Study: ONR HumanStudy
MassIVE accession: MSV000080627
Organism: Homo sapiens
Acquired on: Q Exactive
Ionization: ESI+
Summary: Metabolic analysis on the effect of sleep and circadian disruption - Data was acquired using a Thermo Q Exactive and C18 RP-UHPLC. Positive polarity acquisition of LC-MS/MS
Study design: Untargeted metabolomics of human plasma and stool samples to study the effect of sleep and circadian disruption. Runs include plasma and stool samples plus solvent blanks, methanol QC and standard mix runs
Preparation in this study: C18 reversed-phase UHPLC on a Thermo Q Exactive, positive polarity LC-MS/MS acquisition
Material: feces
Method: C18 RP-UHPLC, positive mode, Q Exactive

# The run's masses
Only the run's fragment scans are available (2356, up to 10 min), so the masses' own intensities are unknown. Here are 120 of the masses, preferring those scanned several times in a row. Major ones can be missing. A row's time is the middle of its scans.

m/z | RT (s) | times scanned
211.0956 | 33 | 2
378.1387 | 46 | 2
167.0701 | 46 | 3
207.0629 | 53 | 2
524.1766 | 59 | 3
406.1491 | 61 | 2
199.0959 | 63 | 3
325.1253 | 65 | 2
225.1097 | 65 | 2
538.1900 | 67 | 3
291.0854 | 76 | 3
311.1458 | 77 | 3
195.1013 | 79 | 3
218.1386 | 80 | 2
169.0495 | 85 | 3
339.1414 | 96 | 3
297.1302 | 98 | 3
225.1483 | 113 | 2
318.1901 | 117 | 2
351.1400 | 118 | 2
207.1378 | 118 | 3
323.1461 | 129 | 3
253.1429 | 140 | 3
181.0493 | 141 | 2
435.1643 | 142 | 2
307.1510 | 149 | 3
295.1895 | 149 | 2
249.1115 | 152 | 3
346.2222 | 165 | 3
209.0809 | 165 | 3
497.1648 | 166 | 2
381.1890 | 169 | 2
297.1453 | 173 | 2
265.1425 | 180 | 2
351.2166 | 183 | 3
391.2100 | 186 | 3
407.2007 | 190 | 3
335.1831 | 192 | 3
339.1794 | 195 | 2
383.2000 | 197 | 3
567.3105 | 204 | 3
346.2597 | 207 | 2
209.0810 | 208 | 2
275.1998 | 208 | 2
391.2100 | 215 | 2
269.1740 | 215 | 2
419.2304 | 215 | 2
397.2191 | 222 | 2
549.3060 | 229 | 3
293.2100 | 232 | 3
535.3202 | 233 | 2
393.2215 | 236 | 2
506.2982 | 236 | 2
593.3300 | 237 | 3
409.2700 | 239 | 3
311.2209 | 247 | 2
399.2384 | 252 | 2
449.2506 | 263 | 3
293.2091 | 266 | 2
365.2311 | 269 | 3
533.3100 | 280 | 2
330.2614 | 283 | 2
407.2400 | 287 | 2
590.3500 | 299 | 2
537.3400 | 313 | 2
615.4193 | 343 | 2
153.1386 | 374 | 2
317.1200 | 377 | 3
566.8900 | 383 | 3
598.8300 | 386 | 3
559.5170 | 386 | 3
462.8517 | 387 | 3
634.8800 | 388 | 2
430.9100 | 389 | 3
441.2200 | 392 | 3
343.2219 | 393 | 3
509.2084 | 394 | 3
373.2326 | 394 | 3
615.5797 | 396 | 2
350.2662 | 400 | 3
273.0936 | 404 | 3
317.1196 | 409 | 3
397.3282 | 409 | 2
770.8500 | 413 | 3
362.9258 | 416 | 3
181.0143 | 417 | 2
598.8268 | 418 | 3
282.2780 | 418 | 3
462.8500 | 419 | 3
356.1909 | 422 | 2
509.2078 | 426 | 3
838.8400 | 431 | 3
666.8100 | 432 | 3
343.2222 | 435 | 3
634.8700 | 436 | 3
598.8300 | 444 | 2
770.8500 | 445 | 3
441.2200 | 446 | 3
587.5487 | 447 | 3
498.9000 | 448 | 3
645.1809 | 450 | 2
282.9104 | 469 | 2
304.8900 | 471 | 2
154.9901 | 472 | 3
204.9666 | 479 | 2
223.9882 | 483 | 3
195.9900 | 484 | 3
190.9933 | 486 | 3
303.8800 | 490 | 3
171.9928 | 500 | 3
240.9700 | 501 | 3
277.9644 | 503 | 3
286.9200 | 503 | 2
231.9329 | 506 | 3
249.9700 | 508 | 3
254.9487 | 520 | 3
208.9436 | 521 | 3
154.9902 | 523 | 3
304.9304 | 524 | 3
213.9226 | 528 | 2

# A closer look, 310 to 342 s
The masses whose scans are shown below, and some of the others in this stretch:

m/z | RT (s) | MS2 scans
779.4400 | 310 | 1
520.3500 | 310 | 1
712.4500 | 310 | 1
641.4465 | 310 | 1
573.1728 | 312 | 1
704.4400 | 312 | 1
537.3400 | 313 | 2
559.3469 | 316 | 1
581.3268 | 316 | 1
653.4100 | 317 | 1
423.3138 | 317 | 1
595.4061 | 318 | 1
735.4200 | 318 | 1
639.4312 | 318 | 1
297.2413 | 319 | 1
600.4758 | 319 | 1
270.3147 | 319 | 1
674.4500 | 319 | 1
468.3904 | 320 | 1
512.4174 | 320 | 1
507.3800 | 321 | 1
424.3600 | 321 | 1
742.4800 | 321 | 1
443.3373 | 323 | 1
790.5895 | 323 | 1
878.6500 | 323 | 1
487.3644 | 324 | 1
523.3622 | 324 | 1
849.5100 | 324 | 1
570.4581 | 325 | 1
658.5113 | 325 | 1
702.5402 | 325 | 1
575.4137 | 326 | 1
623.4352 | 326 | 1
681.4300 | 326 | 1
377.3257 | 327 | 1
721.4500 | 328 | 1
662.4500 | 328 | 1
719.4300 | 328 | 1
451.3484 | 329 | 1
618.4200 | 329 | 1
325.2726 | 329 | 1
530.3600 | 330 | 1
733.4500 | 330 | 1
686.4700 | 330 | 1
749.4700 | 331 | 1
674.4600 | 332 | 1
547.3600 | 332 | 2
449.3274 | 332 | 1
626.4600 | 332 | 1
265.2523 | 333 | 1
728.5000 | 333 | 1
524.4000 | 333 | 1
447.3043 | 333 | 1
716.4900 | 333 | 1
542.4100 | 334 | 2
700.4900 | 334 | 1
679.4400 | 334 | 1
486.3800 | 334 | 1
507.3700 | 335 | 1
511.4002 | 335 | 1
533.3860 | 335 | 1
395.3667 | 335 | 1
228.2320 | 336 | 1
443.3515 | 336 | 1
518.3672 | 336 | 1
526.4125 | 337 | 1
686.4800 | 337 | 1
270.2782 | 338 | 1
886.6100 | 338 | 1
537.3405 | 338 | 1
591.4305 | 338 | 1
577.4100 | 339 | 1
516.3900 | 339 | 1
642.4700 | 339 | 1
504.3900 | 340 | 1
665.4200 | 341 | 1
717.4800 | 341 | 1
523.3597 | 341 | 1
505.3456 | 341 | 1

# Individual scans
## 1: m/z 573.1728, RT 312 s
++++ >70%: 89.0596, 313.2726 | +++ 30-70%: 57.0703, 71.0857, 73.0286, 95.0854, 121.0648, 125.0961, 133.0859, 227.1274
C30H30NaO10+; most likely C30H30O10 as [M+Na]+. No structure assigned. This ion alone may not settle the call. Estimated probability 0.77.
Fragment ions:
  57.0703 C4H9+
  71.0857 C5H11+
  73.0286 C3H5O2+
  89.0596 C4H9O2+
  95.0854 C7H11+
  121.0648 C8H9O+
  227.1274 C12H19O4+

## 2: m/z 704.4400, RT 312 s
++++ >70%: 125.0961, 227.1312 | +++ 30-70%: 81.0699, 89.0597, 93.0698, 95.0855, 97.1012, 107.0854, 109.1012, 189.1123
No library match. Tentative formulas, best first: C39H62NO10+ 0.08. Fragments with one fitting formula: 109.1012 C8H13+, 107.0854 C8H11+, 97.1012 C7H13+, 95.0855 C7H11+, 93.0698 C7H9+, 89.0597 C4H9O2+, 81.0699 C6H9+. Commonly read as 89.0597 (polyethylene glycol unit), though other structures fit.

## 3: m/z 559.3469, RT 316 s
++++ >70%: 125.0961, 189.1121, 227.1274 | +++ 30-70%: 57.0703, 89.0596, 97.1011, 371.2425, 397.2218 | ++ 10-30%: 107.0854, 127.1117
Best ion formula, uncertain: C29H51O10+.
Fragment ions:
  57.0703 C4H9+
  89.0596 C4H9O2+
  97.1011 C7H13+
  107.0854 C8H11+
  127.1117 C8H15O+
  189.1121 C9H17O4+
  227.1274 C12H19O4+
  371.2425 C20H35O6+
  397.2218 C21H33O7+

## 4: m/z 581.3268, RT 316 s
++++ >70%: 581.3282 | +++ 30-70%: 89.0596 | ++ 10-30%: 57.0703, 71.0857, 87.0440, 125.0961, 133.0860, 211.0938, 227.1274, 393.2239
Best ion formula, uncertain: C29H50NaO10+.
Fragment ions:
  57.0703 C4H9+
  71.0857 C5H11+
  87.0440 C4H7O2+
  89.0596 C4H9O2+
  211.0938 C9H16NaO4+
  227.1274 C12H19O4+
  581.3282 C29H50NaO10+ (precursor)

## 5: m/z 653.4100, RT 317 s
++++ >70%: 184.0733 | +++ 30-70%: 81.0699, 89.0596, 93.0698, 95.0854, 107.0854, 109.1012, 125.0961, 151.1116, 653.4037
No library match. Formula: undetermined. Fragments with one fitting formula: 109.1012 C8H13+, 107.0854 C8H11+, 95.0854 C7H11+, 93.0698 C7H9+, 89.0596 C4H9O2+, 81.0699 C6H9+. Commonly read as 89.0596 (polyethylene glycol unit), though other structures fit.

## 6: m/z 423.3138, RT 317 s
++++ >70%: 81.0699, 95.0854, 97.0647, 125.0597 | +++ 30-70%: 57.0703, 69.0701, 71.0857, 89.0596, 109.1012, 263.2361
C25H43O5+; most likely C25H42O5 as [M+H]+. No structure assigned. Estimated probability 0.79.
Fragment ions:
  57.0703 C4H9+
  69.0701 C5H9+
  71.0857 C5H11+
  81.0699 C6H9+
  95.0854 C7H11+
  97.0647 C6H9O+
  109.1012 C8H13+
  125.0597 C7H9O2+
  263.2361 C18H31O+

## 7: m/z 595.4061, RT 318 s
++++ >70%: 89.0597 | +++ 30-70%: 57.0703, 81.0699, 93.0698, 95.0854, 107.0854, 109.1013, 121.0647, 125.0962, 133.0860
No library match. Tentative formulas, best first: C30H59O11+ 0.37. Fragments with one fitting formula: 109.1013 C8H13+, 107.0854 C8H11+, 95.0854 C7H11+, 93.0698 C7H9+, 89.0597 C4H9O2+, 81.0699 C6H9+, 57.0703 C4H9+. Commonly read as 89.0597 (polyethylene glycol unit), though other structures fit.

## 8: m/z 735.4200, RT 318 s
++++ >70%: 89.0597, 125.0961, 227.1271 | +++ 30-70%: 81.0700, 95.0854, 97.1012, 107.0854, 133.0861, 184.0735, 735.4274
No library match. Formula: undetermined. Fragments with one fitting formula: 107.0854 C8H11+, 97.1012 C7H13+, 95.0854 C7H11+, 89.0597 C4H9O2+, 81.0700 C6H9+. Commonly read as 89.0597 (polyethylene glycol unit), though other structures fit.

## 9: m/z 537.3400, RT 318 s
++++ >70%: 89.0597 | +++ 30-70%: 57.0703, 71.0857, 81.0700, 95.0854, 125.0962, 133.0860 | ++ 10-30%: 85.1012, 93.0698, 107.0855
Best ion formula, uncertain: C30H49O8+. A better scan would help confirm this. Estimated probability 0.64.
Fragment ions:
  57.0703 C4H9+
  71.0857 C5H11+
  81.0700 C6H9+
  85.1012 C6H13+
  93.0698 C7H9+
  95.0854 C7H11+
  107.0855 C8H11+

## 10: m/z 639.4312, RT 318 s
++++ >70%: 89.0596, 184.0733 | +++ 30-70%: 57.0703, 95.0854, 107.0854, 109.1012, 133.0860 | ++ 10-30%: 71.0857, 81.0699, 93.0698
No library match. Formula: undetermined. Fragments with one fitting formula: 109.1012 C8H13+, 107.0854 C8H11+, 95.0854 C7H11+, 93.0698 C7H9+, 89.0596 C4H9O2+, 81.0699 C6H9+, 71.0857 C5H11+, 57.0703 C4H9+. Commonly read as 89.0596 (polyethylene glycol unit), though other structures fit.

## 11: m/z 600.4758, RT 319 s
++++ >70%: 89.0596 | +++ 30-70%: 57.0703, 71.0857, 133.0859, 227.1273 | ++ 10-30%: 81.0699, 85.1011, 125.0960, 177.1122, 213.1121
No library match. Formula: undetermined. Fragments with one fitting formula: 89.0596 C4H9O2+, 85.1011 C6H13+, 81.0699 C6H9+, 71.0857 C5H11+, 57.0703 C4H9+. Commonly read as 89.0596 (polyethylene glycol unit), though other structures fit.

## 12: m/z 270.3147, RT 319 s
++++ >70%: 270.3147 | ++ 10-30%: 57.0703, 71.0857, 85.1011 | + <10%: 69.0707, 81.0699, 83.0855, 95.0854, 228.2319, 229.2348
The ion is C18H40N+. A better scan would help confirm this. Estimated probability 0.94.
Fragment ions:
  57.0703 C4H9+
  69.0707 C5H9+
  71.0857 C5H11+
  83.0855 C6H11+
  85.1011 C6H13+
  270.3147 C18H40N+ (precursor)

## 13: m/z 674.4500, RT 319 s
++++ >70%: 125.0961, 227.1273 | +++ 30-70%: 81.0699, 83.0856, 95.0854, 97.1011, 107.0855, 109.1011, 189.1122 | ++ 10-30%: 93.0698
Best ion formula, uncertain: C35H64NO11+. Estimated probability 0.56.
Fragment ions:
  81.0699 C6H9+
  83.0856 C6H11+
  93.0698 C7H9+
  95.0854 C7H11+
  97.1011 C7H13+
  107.0855 C8H11+
  109.1011 C8H13+
  189.1122 C9H17O4+
  227.1273 C12H19O4+

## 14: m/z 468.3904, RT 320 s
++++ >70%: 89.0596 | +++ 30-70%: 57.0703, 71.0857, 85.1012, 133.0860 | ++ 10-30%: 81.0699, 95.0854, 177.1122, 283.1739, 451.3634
[M+NH4]+ of C24H50O7; a weak lead is Hexaethylene glycol monododecyl ether, CCCCCCCCCCCCOCCOCCOCCOCCOCCOCCO or something close to it. Estimated probability 0.54.
Fragment ions:
  57.0703 C4H9+
  71.0857 C5H11+
  81.0699 C6H9+
  85.1012 C6H13+
  95.0854 C7H11+
  283.1739 C12H27O7+
  451.3634 C24H51O7+ (NH3 lost)

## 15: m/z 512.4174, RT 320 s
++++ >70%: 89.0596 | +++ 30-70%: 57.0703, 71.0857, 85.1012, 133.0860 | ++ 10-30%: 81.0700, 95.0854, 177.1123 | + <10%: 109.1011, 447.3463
[M+NH4]+ of C26H54O8; a weak lead is Dodecylheptaglycol, CCCCCCCCCCCCOCCOCCOCCOCCOCCOCCOCCO or something close to it. Estimated probability 0.51.
Fragment ions:
  57.0703 C4H9+
  71.0857 C5H11+
  81.0700 C6H9+
  85.1012 C6H13+
  89.0596 C4H9O2+
  95.0854 C7H11+
  109.1011 C8H13+
  177.1123 C8H17O4+

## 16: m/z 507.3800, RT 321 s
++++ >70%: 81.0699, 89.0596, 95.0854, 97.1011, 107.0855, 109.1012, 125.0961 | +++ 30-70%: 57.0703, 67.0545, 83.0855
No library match. Tentative formulas, best first: C27H56O6P+ 0.36. Fragments with one fitting formula: 109.1012 C8H13+, 107.0855 C8H11+, 97.1011 C7H13+, 95.0854 C7H11+, 89.0596 C4H9O2+, 83.0855 C6H11+, 81.0699 C6H9+, 67.0545 C5H7+, 57.0703 C4H9+. Commonly read as 89.0596 (polyethylene glycol unit), though other structures fit.

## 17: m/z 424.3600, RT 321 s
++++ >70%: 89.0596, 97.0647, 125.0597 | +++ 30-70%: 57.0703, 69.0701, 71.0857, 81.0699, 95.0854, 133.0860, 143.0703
[M+NH4]+ of C22H46O6; a weak lead is Laureth-5, CCCCCCCCCCCCOCCOCCOCCOCCOCCO or something close to it. A better scan would help confirm this. Estimated probability 0.66.
Fragment ions:
  57.0703 C4H9+
  69.0701 C5H9+
  71.0857 C5H11+
  81.0699 C6H9+
  95.0854 C7H11+
  97.0647 C6H9O+
  125.0597 C7H9O2+
  143.0703 C7H11O3+
Candidates for C22H46O6 [M+NH4]+, with the chance of each:
  Laureth-5, CCCCCCCCCCCCOCCOCCOCCOCCOCCO 0.44
  not listed 0.56

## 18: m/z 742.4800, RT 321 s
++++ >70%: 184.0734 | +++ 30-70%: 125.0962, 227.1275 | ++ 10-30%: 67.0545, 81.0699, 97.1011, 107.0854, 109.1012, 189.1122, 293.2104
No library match. Tentative formulas, best first: C43H69NO7P+ 0.09. Fragments with one fitting formula: 109.1012 C8H13+, 107.0854 C8H11+, 97.1011 C7H13+, 81.0699 C6H9+, 67.0545 C5H7+.

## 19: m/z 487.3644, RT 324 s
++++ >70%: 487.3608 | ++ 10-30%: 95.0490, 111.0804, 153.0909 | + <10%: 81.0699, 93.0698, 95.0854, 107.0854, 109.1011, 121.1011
C25H52NaO7+; most likely C25H52O7 as [M+Na]+. No structure assigned. This ion alone may not settle the call. Estimated probability 0.74.
Fragment ions:
  81.0699 C6H9+
  93.0698 C7H9+
  95.0490 C6H7O+
  95.0854 C7H11+
  107.0854 C8H11+
  109.1011 C8H13+
  111.0804 C7H11O+
  487.3608 C25H52NaO7+ (precursor)

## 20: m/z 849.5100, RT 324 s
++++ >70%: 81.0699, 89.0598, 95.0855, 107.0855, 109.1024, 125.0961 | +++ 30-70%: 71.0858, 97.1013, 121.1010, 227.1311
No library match. Formula: undetermined. Fragments with one fitting formula: 109.1024 C8H13+, 107.0855 C8H11+, 97.1013 C7H13+, 95.0855 C7H11+, 89.0598 C4H9O2+, 81.0699 C6H9+, 71.0858 C5H11+. Commonly read as 89.0598 (polyethylene glycol unit), though other structures fit.

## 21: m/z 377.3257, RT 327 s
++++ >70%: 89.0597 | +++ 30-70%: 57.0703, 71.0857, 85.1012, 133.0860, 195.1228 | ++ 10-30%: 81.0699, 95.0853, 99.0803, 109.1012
C21H45O5+; most likely C21H44O5 as [M+H]+. No structure assigned. Estimated probability 0.94. Class: Organooxygen compounds.
Fragment ions:
  57.0703 C4H9+
  71.0857 C5H11+
  81.0699 C6H9+
  85.1012 C6H13+
  95.0853 C7H11+
  99.0803 C6H11O+
  109.1012 C8H13+
  195.1228 C8H19O5+
Candidates for C21H44O5 [M+H]+, with the chance of each:
  2-[2-[2-(2-tridecoxyethoxy)ethoxy]ethoxy]ethanol, CCCCCCCCCCCCCOCCOCCOCCOCCO 0.32
  not listed 0.68

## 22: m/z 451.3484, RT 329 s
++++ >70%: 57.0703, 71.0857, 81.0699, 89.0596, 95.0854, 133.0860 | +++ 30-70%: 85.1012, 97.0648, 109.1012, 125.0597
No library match. Formula: undetermined. Fragments with one fitting formula: 109.1012 C8H13+, 95.0854 C7H11+, 89.0596 C4H9O2+, 85.1012 C6H13+, 81.0699 C6H9+, 71.0857 C5H11+, 57.0703 C4H9+. Commonly read as 89.0596 (polyethylene glycol unit), though other structures fit.

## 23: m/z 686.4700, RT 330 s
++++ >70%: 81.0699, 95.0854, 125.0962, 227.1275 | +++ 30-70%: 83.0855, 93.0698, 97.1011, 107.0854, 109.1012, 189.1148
Best ion formula, uncertain: C33H68NO13+. This spectrum alone may not be enough to confirm it. Estimated probability 0.62.
Fragment ions:
  81.0699 C6H9+
  83.0855 C6H11+
  93.0698 C7H9+
  95.0854 C7H11+
  97.1011 C7H13+
  107.0854 C8H11+
  109.1012 C8H13+
  227.1275 C12H19O4+

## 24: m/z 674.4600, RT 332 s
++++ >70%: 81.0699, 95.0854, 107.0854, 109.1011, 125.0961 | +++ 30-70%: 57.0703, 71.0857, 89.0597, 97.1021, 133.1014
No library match. Tentative formulas, best first: C39H64NO8+ 0.20. Fragments with one fitting formula: 109.1011 C8H13+, 107.0854 C8H11+, 97.1021 C7H13+, 95.0854 C7H11+, 89.0597 C4H9O2+, 81.0699 C6H9+, 71.0857 C5H11+, 57.0703 C4H9+. Commonly read as 89.0597 (polyethylene glycol unit), though other structures fit.

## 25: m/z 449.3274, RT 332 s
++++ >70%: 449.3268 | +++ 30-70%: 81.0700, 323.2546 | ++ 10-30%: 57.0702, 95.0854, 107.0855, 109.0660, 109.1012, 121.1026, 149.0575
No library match. Formula: undetermined. Fragments with one fitting formula: 109.1012 C8H13+, 109.0660 C7H9O+, 107.0855 C8H11+, 95.0854 C7H11+, 81.0700 C6H9+, 57.0702 C4H9+.

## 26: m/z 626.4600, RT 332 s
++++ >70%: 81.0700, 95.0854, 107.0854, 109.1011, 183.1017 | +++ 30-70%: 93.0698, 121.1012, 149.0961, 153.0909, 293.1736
Best ion formula, uncertain: C35H64NO8+. Estimated probability 0.67.
Fragment ions:
  81.0700 C6H9+
  93.0698 C7H9+
  95.0854 C7H11+
  107.0854 C8H11+
  109.1011 C8H13+
  183.1017 C10H15O3+
  293.1736 C17H25O4+

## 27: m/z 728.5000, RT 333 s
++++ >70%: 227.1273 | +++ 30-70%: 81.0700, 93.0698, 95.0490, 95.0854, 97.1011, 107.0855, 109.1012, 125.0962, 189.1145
Best ion formula, uncertain: C39H70NO11+. A better scan would help confirm this. Estimated probability 0.68.
Fragment ions:
  81.0700 C6H9+
  93.0698 C7H9+
  95.0490 C6H7O+
  95.0854 C7H11+
  97.1011 C7H13+
  107.0855 C8H11+
  109.1012 C8H13+
  227.1273 C12H19O4+

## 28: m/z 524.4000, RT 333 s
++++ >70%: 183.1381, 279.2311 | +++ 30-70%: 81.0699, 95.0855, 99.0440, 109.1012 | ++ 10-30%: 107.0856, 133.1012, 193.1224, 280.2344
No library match. Formula: undetermined. Fragments with one fitting formula: 109.1012 C8H13+, 107.0856 C8H11+, 95.0855 C7H11+, 81.0699 C6H9+.

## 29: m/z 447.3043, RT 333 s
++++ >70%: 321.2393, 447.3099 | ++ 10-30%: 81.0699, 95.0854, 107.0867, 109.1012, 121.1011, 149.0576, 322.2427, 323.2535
C25H44NaO5+; most likely C25H44O5 as [M+Na]+. No structure assigned. Estimated probability 0.73.
Fragment ions:
  81.0699 C6H9+
  95.0854 C7H11+
  107.0867 C8H11+
  109.1012 C8H13+
  149.0576 C7H10NaO2+
  321.2393 C18H34NaO3+
  323.2535 C18H36NaO3+
  447.3099 C25H44NaO5+ (precursor)

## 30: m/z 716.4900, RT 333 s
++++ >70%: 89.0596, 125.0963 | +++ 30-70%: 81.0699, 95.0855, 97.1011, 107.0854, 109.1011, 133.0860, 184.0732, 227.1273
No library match. Formula: undetermined. Fragments with one fitting formula: 109.1011 C8H13+, 107.0854 C8H11+, 97.1011 C7H13+, 95.0855 C7H11+, 89.0596 C4H9O2+, 81.0699 C6H9+. Commonly read as 89.0596 (polyethylene glycol unit), though other structures fit.

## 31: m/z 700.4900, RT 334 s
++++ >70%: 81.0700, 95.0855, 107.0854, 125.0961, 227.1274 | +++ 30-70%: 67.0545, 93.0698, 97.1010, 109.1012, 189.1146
Best ion formula, uncertain: C38H71NO8P+. Estimated probability 0.51.
Fragment ions:
  67.0545 C5H7+
  81.0700 C6H9+
  93.0698 C7H9+
  95.0855 C7H11+
  97.1010 C7H13+
  107.0854 C8H11+
  109.1012 C8H13+
  227.1274 C12H19O4+

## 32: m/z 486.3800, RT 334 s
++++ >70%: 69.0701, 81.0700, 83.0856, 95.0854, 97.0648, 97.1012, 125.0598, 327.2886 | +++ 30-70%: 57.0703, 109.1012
Best ion formula, uncertain: C27H52NO6+. Estimated probability 0.59.
Fragment ions:
  57.0703 C4H9+
  69.0701 C5H9+
  81.0700 C6H9+
  83.0856 C6H11+
  95.0854 C7H11+
  97.0648 C6H9O+
  97.1012 C7H13+
  109.1012 C8H13+
  125.0598 C7H9O2+
  327.2886 C20H39O3+

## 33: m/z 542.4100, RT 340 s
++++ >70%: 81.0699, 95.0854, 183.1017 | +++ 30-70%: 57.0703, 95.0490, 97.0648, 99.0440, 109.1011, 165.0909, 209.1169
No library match. Formula: undetermined. Fragments with one fitting formula: 109.1011 C8H13+, 95.0854 C7H11+, 81.0699 C6H9+, 57.0703 C4H9+.

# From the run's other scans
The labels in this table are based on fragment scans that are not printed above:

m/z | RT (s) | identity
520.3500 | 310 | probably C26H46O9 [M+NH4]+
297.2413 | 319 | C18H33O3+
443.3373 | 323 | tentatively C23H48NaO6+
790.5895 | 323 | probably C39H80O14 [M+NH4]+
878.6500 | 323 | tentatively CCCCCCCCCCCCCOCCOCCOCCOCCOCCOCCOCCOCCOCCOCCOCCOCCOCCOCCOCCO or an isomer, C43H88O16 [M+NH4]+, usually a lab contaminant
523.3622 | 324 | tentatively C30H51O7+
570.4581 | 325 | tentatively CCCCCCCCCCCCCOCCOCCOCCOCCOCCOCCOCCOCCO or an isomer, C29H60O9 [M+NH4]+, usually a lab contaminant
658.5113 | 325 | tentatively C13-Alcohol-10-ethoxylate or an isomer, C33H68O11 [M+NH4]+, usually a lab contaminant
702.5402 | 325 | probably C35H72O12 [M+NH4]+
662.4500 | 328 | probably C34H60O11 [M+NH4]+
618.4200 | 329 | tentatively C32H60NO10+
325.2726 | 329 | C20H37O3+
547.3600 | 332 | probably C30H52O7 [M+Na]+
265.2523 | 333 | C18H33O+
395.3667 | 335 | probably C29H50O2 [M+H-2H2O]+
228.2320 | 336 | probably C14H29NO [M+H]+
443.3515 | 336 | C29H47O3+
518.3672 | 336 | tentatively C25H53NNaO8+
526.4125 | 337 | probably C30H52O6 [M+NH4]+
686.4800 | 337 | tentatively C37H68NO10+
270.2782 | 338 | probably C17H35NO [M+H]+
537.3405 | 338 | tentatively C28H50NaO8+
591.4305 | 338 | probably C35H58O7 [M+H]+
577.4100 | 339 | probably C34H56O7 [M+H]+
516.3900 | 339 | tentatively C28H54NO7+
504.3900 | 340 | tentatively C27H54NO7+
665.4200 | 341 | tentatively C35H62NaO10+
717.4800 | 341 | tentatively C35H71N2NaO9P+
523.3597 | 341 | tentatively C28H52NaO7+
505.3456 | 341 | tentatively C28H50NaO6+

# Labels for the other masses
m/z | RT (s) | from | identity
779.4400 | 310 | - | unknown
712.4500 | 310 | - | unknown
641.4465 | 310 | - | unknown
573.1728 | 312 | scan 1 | probably C30H30O10 [M+Na]+
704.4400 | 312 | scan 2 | unknown
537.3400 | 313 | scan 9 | tentatively C30H49O8+
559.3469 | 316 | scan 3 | tentatively C29H51O10+
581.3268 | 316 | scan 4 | tentatively C29H50NaO10+
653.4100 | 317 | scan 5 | unknown
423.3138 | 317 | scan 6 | probably C25H42O5 [M+H]+
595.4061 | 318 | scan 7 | unknown
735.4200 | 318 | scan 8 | unknown
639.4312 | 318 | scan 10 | unknown
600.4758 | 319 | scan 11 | unknown
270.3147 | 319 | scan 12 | probably C18H40N+
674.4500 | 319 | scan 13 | tentatively C35H64NO11+
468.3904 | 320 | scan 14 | tentatively Hexaethylene glycol monododecyl ether or an isomer, C24H50O7 [M+NH4]+, usually a lab contaminant
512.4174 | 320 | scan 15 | tentatively Dodecylheptaglycol or an isomer, C26H54O8 [M+NH4]+, usually a lab contaminant
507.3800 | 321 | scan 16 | unknown
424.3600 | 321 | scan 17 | tentatively Laureth-5 or an isomer, C22H46O6 [M+NH4]+, usually a lab contaminant
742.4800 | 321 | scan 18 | unknown
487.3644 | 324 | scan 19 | probably C25H52O7 [M+Na]+
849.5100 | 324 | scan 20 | unknown
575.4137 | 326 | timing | probably [M+Na]+ of the molecule that gives 570.4581 (tentatively CCCCCCCCCCCCCOCCOCCOCCOCCOCCOCCOCCOCCO or an isomer), usually a lab contaminant
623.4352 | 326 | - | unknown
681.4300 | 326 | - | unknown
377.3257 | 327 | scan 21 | probably C21H44O5 [M+H]+
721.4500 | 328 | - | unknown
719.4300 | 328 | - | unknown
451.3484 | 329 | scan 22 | unknown
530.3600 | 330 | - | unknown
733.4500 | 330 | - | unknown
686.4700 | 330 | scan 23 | tentatively C33H68NO13+
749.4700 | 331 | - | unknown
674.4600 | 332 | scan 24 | unknown
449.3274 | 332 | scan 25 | unknown
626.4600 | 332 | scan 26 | tentatively C35H64NO8+
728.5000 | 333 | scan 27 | tentatively C39H70NO11+
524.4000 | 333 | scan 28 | unknown
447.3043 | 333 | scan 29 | probably C25H44O5 [M+Na]+
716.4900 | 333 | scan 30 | unknown
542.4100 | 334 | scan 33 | unknown
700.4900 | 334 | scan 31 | tentatively C38H71NO8P+
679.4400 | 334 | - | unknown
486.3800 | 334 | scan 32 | tentatively C27H52NO6+
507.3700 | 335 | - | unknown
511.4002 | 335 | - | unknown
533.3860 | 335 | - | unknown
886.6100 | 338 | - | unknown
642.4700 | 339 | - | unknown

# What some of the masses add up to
- At 325 s, 2 masses probably come from one molecule, tentatively CCCCCCCCCCCCCOCCOCCOCCOCCOCCOCCOCCOCCO or an isomer (C29H60O9), usually a lab contaminant: 570.4581 [M+NH4]+ and 575.4137 [M+Na]+.